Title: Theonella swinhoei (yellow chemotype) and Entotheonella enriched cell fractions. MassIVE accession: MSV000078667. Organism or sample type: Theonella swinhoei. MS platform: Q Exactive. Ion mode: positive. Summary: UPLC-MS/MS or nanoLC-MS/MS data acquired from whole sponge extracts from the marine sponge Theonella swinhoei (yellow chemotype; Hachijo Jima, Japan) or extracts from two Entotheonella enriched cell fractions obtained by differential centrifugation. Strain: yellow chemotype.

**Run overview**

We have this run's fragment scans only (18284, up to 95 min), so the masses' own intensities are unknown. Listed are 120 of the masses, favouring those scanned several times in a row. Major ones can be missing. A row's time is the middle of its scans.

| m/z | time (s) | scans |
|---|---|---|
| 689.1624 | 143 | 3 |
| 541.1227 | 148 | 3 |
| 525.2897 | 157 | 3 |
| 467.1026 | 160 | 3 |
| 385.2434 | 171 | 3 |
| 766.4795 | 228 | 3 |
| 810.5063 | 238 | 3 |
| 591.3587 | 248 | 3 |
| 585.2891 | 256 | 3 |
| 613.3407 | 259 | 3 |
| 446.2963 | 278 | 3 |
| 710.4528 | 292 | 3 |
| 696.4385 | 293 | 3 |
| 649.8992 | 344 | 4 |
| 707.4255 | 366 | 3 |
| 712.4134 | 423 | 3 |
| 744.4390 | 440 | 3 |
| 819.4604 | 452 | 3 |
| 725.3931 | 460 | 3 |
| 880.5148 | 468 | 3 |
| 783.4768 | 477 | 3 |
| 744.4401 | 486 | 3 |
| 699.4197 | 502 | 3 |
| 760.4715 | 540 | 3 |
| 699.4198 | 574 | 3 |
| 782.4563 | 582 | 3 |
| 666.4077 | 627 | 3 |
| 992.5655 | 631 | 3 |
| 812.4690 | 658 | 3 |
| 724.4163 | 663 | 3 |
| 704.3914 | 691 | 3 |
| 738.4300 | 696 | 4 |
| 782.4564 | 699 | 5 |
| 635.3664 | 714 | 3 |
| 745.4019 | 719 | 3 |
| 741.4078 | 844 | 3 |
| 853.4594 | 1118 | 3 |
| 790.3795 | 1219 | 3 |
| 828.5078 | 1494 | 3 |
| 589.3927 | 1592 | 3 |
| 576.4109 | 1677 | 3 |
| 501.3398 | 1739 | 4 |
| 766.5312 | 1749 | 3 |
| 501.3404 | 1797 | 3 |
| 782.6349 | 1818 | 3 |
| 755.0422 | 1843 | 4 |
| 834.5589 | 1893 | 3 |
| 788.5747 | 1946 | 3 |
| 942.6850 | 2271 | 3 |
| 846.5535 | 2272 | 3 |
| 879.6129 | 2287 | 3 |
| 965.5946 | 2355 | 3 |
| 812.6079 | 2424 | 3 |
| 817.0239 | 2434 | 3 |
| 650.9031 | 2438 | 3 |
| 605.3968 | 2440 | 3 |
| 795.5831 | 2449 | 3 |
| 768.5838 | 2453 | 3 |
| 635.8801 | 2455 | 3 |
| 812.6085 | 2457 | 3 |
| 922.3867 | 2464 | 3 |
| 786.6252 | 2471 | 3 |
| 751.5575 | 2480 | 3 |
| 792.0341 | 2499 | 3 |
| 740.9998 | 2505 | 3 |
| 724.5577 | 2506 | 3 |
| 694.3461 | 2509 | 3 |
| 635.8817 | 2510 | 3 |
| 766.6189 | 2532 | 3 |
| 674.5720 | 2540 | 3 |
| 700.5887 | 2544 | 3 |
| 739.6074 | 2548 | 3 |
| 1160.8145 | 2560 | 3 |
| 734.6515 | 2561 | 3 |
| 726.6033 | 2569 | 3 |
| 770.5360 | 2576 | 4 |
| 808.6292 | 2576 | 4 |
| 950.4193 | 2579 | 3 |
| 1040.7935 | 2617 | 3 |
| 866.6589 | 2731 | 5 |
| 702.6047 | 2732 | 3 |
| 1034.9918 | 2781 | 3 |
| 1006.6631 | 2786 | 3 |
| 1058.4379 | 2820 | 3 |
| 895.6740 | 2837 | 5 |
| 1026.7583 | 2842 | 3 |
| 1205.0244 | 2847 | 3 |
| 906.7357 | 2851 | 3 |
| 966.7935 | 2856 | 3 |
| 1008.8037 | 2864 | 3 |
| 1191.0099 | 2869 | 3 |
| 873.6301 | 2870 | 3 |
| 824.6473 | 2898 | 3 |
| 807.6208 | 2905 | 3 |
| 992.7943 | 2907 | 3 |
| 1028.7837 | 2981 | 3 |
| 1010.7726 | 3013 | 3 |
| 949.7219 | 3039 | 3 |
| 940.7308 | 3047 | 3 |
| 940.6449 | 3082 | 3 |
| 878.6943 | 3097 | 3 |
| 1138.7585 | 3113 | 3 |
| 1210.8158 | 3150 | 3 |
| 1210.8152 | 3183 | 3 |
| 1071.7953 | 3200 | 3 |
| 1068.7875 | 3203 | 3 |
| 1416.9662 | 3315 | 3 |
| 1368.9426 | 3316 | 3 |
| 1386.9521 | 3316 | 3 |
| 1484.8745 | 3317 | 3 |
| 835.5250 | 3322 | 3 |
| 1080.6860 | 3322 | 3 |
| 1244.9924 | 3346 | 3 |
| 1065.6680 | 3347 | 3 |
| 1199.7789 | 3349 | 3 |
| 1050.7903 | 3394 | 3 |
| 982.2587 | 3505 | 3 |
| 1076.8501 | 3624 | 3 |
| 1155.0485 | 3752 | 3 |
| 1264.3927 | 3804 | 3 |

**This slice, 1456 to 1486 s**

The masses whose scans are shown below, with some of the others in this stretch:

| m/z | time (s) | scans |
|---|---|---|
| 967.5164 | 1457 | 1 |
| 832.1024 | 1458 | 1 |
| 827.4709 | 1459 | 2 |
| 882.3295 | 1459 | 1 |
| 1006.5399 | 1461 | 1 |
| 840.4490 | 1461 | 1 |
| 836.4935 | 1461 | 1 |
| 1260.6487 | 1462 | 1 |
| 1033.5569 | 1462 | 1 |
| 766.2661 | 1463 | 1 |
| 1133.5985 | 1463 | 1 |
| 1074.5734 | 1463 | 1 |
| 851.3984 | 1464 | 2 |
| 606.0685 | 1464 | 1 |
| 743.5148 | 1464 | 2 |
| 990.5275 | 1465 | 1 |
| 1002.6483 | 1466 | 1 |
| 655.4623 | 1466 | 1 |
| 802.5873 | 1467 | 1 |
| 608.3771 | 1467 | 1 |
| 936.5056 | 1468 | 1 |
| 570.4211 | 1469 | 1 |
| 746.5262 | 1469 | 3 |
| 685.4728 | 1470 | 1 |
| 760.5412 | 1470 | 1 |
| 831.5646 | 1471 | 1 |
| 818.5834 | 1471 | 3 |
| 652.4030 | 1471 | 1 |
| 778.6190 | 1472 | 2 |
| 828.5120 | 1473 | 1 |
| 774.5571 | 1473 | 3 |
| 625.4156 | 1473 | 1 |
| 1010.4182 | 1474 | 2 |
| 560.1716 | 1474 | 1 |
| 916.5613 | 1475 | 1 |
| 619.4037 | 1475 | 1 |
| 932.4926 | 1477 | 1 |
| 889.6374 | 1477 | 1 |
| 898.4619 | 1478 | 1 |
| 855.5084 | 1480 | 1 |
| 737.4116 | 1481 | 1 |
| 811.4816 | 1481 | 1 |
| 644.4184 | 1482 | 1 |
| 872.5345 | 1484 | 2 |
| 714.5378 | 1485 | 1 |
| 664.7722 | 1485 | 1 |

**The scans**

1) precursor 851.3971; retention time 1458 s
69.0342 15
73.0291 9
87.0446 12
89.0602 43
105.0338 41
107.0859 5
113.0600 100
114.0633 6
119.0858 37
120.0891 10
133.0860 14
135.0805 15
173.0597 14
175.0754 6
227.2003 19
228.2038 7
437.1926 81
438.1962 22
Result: Small ions: 89.0602 C4H9O2+, 87.0446 C4H7O2+, 73.0291 C3H5O2+. Often a marker: 89.0602 (polyethylene glycol unit); isomers are possible. No confident formula. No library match.

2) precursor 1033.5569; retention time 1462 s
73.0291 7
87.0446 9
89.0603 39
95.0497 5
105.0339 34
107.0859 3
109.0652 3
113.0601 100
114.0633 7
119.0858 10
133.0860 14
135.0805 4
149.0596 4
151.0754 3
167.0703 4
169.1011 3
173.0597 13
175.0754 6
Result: Small ions: 89.0603 C4H9O2+, 87.0446 C4H7O2+, 73.0291 C3H5O2+. Often a marker: 89.0603 (polyethylene glycol unit); isomers are possible. No confident formula. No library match.

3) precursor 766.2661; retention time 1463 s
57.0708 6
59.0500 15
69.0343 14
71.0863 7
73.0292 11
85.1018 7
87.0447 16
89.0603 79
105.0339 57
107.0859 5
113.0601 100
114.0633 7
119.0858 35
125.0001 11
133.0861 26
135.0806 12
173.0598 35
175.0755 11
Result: Small ions: 89.0603 C4H9O2+, 87.0447 C4H7O2+, 85.1018 C6H13+, 73.0292 C3H5O2+, 71.0863 C5H11+, 59.0500 C3H7O+, 57.0708 C4H9+. Often a marker: 89.0603 (polyethylene glycol unit); isomers are possible. No confident formula. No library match.

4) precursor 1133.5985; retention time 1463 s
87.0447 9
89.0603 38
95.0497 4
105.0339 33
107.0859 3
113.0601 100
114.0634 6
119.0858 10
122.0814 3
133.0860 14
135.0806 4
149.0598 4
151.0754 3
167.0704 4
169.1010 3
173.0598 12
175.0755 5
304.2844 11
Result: Small ions: 89.0603 C4H9O2+, 87.0447 C4H7O2+. Often a marker: 89.0603 (polyethylene glycol unit); isomers are possible. No confident formula. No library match.

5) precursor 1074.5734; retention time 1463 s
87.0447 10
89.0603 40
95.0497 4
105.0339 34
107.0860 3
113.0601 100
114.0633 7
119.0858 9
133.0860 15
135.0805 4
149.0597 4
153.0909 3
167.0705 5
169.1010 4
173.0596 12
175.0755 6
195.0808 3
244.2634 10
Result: Small ions: 89.0603 C4H9O2+, 87.0447 C4H7O2+. Often a marker: 89.0603 (polyethylene glycol unit); isomers are possible. No confident formula. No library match.

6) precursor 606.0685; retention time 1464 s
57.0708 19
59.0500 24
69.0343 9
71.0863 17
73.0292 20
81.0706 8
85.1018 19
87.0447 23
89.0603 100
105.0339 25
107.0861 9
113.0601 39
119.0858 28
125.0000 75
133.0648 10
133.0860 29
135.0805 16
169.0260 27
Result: Small ions: 89.0603 C4H9O2+, 87.0447 C4H7O2+, 85.1018 C6H13+, 81.0706 C6H9+, 73.0292 C3H5O2+, 71.0863 C5H11+, 59.0500 C3H7O+, 57.0708 C4H9+. Often a marker: 89.0603 (polyethylene glycol unit); isomers are possible. No confident formula. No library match.

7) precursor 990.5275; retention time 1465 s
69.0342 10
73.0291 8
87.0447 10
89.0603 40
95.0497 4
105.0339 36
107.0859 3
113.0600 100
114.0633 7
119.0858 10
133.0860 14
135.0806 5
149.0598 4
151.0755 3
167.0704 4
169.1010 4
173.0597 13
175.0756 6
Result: Best ion formula, uncertain: C48H80NO20+.
Peak assignments:
  175.0756: C11H11O2+
  135.0806: C9H11O+
  119.0858: C9H11+
  113.0600: C6H9O2+
  105.0339: C7H5O+
  95.0497: C6H7O+
  89.0603: C4H9O2+
  87.0447: C4H7O2+
  73.0291: C3H5O2+
  69.0342: C4H5O+

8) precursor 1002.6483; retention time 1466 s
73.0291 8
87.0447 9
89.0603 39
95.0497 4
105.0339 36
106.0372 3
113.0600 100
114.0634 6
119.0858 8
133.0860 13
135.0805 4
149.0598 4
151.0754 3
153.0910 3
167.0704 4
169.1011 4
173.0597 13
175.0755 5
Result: Small ions: 89.0603 C4H9O2+, 87.0447 C4H7O2+, 73.0291 C3H5O2+. Often a marker: 89.0603 (polyethylene glycol unit); isomers are possible. No confident formula. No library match.

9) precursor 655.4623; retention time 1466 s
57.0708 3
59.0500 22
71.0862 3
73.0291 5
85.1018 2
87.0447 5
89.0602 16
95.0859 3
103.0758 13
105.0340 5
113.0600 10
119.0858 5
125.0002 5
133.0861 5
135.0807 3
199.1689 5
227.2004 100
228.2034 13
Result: Tentatively CCCCCCCCCCCC(=O)OCCOCCOCCOCCOCCOCCOCCOCCOCCOCCOC or a related isomer (C33H66O12, [M+H]+).
Peak assignments:
  227.2004: C14H27O2+
  199.1689: C12H23O2+
  119.0858: C9H11+
  113.0600: C6H9O2+
  105.0340: C7H5O+
  103.0758: C5H11O2+
  89.0602: C4H9O2+
  87.0447: C4H7O2+
  73.0291: C3H5O2+
  59.0500: C3H7O+

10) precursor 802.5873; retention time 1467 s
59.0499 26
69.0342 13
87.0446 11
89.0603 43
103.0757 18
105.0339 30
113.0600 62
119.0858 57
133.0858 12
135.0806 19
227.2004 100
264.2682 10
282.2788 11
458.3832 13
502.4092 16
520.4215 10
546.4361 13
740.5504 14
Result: Small ions: 89.0603 C4H9O2+, 87.0446 C4H7O2+, 59.0499 C3H7O+. Often a marker: 89.0603 (polyethylene glycol unit); isomers are possible. No confident formula. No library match.

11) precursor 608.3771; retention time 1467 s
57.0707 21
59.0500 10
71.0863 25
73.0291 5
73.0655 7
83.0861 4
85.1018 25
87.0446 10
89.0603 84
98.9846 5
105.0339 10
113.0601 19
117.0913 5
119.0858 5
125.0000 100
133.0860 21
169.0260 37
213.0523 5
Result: Composition C28H59KNO10+; not identified further. Another ion of the same compound would help confirm this.
Peak assignments:
  213.0523: C8H14KO4+
  169.0260: C6H10KO3+
  125.0000: C4H6KO2+
  119.0858: C9H11+
  117.0913: C6H13O2+
  113.0601: C6H9O2+
  105.0339: C7H5O+
  98.9846: C2H4KO2+
  89.0603: C4H9O2+
  87.0446: C4H7O2+
  85.1018: C6H13+
  83.0861: C6H11+
  73.0655: C4H9O+
  73.0291: C3H5O2+
  71.0863: C5H11+
  59.0500: C3H7O+
  57.0707: C4H9+

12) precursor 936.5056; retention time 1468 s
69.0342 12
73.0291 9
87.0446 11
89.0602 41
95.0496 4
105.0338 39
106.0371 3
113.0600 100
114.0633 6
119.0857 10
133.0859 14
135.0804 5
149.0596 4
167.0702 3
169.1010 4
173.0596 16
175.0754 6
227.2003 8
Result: Small ions: 89.0602 C4H9O2+, 87.0446 C4H7O2+, 73.0291 C3H5O2+. Often a marker: 89.0602 (polyethylene glycol unit); isomers are possible. No confident formula. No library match.

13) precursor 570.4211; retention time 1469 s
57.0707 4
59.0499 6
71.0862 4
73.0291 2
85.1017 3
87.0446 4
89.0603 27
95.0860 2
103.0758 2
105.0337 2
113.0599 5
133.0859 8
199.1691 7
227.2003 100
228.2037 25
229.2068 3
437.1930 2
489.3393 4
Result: Tentatively CCCCCCCCCCCC(=O)OCCOCCOCCOCCOCCOCCOCCOCCO or a related isomer (C28H56O10, [M+NH4]+). Likely class: Fatty Acyls.
Ranked candidates for C28H56O10 [M+NH4]+:
  CCCCCCCCCCCC(=O)OCCOCCOCCOCCOCCOCCOCCOCCO 45%
  other 55%
Peak assignments:
  489.3393: C26H49O8+
  227.2003: C14H27O2+
  199.1691: C12H23O2+
  113.0599: C6H9O2+
  89.0603: C4H9O2+
  87.0446: C4H7O2+
  71.0862: C5H11+
  59.0499: C3H7O+

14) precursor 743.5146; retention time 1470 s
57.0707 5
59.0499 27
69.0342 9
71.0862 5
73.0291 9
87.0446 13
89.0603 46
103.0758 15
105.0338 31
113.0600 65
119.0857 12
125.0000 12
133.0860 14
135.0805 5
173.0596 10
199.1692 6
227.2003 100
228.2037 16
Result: Tentatively CCCCCCCCCCCC(=O)OCCOCCOCCOCCOCCOCCOCCOCCOCCOCCOCCOCCOC or a related isomer (C37H74O14, [M+H]+).
Peak assignments:
  227.2003: C14H27O2+
  199.1692: C12H23O2+
  135.0805: C9H11O+
  119.0857: C9H11+
  113.0600: C6H9O2+
  105.0338: C7H5O+
  103.0758: C5H11O2+
  89.0603: C4H9O2+
  87.0446: C4H7O2+
  73.0291: C3H5O2+
  71.0862: C5H11+
  69.0342: C4H5O+
  59.0499: C3H7O+
  57.0707: C4H9+

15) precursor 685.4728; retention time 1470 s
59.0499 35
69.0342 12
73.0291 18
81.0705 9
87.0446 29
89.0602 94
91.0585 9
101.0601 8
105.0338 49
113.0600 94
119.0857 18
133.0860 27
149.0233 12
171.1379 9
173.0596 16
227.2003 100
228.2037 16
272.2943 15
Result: Best ion formula, uncertain: C34H69O13+.
Peak assignments:
  227.2003: C14H27O2+
  171.1379: C10H19O2+
  119.0857: C9H11+
  113.0600: C6H9O2+
  105.0338: C7H5O+
  101.0601: C5H9O2+
  89.0602: C4H9O2+
  87.0446: C4H7O2+
  81.0705: C6H9+
  73.0291: C3H5O2+
  69.0342: C4H5O+
  59.0499: C3H7O+

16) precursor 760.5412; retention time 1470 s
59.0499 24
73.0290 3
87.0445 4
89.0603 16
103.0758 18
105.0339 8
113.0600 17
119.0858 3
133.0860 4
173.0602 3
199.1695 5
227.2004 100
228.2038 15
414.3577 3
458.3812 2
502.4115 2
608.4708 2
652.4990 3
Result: Tentatively CCCCCCCCCCCC(=O)OCCOCCOCCOCCOCCOCCOCCOCCOCCOCCOCCOCCOC or a related isomer (C37H74O14, [M+NH4]+). Likely class: Fatty Acyls.
Peak assignments:
  227.2004: C14H27O2+
  199.1695: C12H23O2+
  113.0600: C6H9O2+
  105.0339: C7H5O+
  103.0758: C5H11O2+
  89.0603: C4H9O2+
  59.0499: C3H7O+

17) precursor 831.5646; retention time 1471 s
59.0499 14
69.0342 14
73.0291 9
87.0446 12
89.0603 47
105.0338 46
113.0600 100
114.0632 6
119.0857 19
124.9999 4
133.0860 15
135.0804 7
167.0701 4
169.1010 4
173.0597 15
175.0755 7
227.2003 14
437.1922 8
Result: Small ions: 89.0603 C4H9O2+, 87.0446 C4H7O2+, 73.0291 C3H5O2+, 59.0499 C3H7O+. Often a marker: 89.0603 (polyethylene glycol unit); isomers are possible. No confident formula. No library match.

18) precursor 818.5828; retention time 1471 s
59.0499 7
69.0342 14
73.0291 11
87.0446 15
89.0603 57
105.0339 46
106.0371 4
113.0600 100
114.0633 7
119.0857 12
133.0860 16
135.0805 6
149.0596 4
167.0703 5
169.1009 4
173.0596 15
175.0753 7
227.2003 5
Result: Small ions: 89.0603 C4H9O2+, 87.0446 C4H7O2+, 73.0291 C3H5O2+, 59.0499 C3H7O+. Often a marker: 89.0603 (polyethylene glycol unit); isomers are possible. No confident formula. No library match.

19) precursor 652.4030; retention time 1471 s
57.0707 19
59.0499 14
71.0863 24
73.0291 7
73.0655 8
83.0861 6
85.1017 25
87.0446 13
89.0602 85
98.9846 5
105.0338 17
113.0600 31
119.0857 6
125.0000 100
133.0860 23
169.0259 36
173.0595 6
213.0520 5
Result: Small ions: 89.0602 C4H9O2+, 87.0446 C4H7O2+, 85.1017 C6H13+, 83.0861 C6H11+, 73.0291 C3H5O2+, 71.0863 C5H11+, 59.0499 C3H7O+, 57.0707 C4H9+. Often a marker: 89.0602 (polyethylene glycol unit); isomers are possible. No confident formula. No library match.

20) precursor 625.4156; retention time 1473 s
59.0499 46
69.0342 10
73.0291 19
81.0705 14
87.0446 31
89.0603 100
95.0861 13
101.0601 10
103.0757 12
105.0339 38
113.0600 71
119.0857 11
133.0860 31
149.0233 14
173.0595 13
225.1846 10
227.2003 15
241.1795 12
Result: Small ions: 89.0603 C4H9O2+, 87.0446 C4H7O2+, 73.0291 C3H5O2+, 59.0499 C3H7O+. Often a marker: 89.0603 (polyethylene glycol unit); isomers are possible. Ranked ion formulas (unconfirmed): C31H61O12+, score 0.15. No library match.

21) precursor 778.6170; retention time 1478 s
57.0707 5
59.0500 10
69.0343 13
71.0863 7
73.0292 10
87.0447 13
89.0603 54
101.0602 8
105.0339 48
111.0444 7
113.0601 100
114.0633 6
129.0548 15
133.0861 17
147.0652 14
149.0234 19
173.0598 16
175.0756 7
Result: Small ions: 89.0603 C4H9O2+, 87.0447 C4H7O2+, 73.0292 C3H5O2+, 71.0863 C5H11+, 59.0500 C3H7O+, 57.0707 C4H9+. Often a marker: 89.0603 (polyethylene glycol unit); isomers are possible. No confident formula. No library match.

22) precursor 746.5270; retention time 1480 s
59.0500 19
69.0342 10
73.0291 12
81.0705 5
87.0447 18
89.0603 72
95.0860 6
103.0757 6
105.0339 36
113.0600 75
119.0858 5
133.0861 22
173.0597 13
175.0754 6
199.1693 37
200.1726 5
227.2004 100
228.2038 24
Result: Small ions: 89.0603 C4H9O2+, 87.0447 C4H7O2+, 81.0705 C6H9+, 73.0291 C3H5O2+, 59.0500 C3H7O+. Often a marker: 89.0603 (polyethylene glycol unit); isomers are possible. Ranked ion formulas (unconfirmed): C40H77NO9P+, score 0.08. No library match.

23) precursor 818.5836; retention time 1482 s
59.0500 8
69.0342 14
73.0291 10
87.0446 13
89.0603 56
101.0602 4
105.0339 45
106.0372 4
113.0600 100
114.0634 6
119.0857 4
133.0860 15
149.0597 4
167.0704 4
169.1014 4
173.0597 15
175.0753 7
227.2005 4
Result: Best ion formula, uncertain: C40H84NO15+. This spectrum alone may not be enough to confirm it.
Ranked candidates for C40H80O15 [M+NH4]+:
  CCCCCCCCCCCCCC(=O)OCCOCCOCCOCCOCCOCCOCCOCCOCCOCCOCCOCCOCCO 35%
  other 65%
Peak assignments:
  227.2005: C14H27O2+
  175.0753: C11H11O2+
  167.0704: C9H11O3+
  113.0600: C6H9O2+
  105.0339: C7H5O+
  89.0603: C4H9O2+
  87.0446: C4H7O2+
  73.0291: C3H5O2+
  69.0342: C4H5O+
  59.0500: C3H7O+

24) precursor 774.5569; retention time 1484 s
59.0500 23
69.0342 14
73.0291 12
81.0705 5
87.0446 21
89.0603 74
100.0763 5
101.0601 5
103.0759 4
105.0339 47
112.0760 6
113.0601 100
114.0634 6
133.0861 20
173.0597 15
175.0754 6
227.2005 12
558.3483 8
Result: Small ions: 89.0603 C4H9O2+, 87.0446 C4H7O2+, 73.0291 C3H5O2+, 59.0500 C3H7O+. Often a marker: 89.0603 (polyethylene glycol unit); isomers are possible. No confident formula. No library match.

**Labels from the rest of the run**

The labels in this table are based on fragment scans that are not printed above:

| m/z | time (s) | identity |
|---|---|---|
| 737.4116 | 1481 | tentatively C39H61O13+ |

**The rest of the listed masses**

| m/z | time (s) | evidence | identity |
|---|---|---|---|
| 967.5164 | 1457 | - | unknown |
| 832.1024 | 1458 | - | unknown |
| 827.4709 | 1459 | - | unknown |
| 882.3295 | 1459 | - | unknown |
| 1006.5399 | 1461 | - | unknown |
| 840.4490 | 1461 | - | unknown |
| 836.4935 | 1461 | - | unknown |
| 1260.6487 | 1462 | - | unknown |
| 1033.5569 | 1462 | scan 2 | unknown |
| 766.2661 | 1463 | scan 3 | unknown |
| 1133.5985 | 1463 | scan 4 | unknown |
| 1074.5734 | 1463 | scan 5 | unknown |
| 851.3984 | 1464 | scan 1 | unknown |
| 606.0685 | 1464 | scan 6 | unknown |
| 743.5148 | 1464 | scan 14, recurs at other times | tentatively CCCCCCCCCCCC(=O)OCCOCCOCCOCCOCCOCCOCCOCCOCCOCCOCCOCCOC or an isomer, C37H74O14 [M+H]+, usually a lab contaminant (perhaps background, or a peak's tail) |
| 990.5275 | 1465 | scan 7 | tentatively C48H80NO20+ |
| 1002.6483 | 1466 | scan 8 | unknown |
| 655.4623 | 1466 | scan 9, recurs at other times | tentatively CCCCCCCCCCCC(=O)OCCOCCOCCOCCOCCOCCOCCOCCOCCOCCOC or an isomer, C33H66O12 [M+H]+, usually a lab contaminant (perhaps background, or a peak's tail) |
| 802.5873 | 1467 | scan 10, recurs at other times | unknown (perhaps background, or a peak's tail) |
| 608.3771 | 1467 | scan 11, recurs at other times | probably C28H59KNO10+ (perhaps background, or a peak's tail) |
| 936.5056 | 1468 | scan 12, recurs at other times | unknown (perhaps background, or a peak's tail) |
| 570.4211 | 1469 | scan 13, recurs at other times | tentatively CCCCCCCCCCCC(=O)OCCOCCOCCOCCOCCOCCOCCOCCO or an isomer, C28H56O10 [M+NH4]+, usually a lab contaminant (perhaps background, or a peak's tail) |
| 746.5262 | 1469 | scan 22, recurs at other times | unknown (perhaps background, or a peak's tail) |
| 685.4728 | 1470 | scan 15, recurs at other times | tentatively C34H69O13+ (perhaps background, or a peak's tail) |
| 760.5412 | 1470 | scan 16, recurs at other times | tentatively CCCCCCCCCCCC(=O)OCCOCCOCCOCCOCCOCCOCCOCCOCCOCCOCCOCCOC or an isomer, C37H74O14 [M+NH4]+, usually a lab contaminant (perhaps background, or a peak's tail) |
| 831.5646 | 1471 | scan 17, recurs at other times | unknown (perhaps background, or a peak's tail) |
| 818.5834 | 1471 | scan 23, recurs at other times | tentatively C40H84NO15+ (perhaps background, or a peak's tail) |
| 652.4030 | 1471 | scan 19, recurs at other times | unknown (perhaps background, or a peak's tail) |
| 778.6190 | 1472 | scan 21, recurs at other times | unknown (perhaps background, or a peak's tail) |
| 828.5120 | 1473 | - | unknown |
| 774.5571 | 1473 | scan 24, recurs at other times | unknown (perhaps background, or a peak's tail) |
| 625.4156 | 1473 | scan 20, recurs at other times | unknown (perhaps background, or a peak's tail) |
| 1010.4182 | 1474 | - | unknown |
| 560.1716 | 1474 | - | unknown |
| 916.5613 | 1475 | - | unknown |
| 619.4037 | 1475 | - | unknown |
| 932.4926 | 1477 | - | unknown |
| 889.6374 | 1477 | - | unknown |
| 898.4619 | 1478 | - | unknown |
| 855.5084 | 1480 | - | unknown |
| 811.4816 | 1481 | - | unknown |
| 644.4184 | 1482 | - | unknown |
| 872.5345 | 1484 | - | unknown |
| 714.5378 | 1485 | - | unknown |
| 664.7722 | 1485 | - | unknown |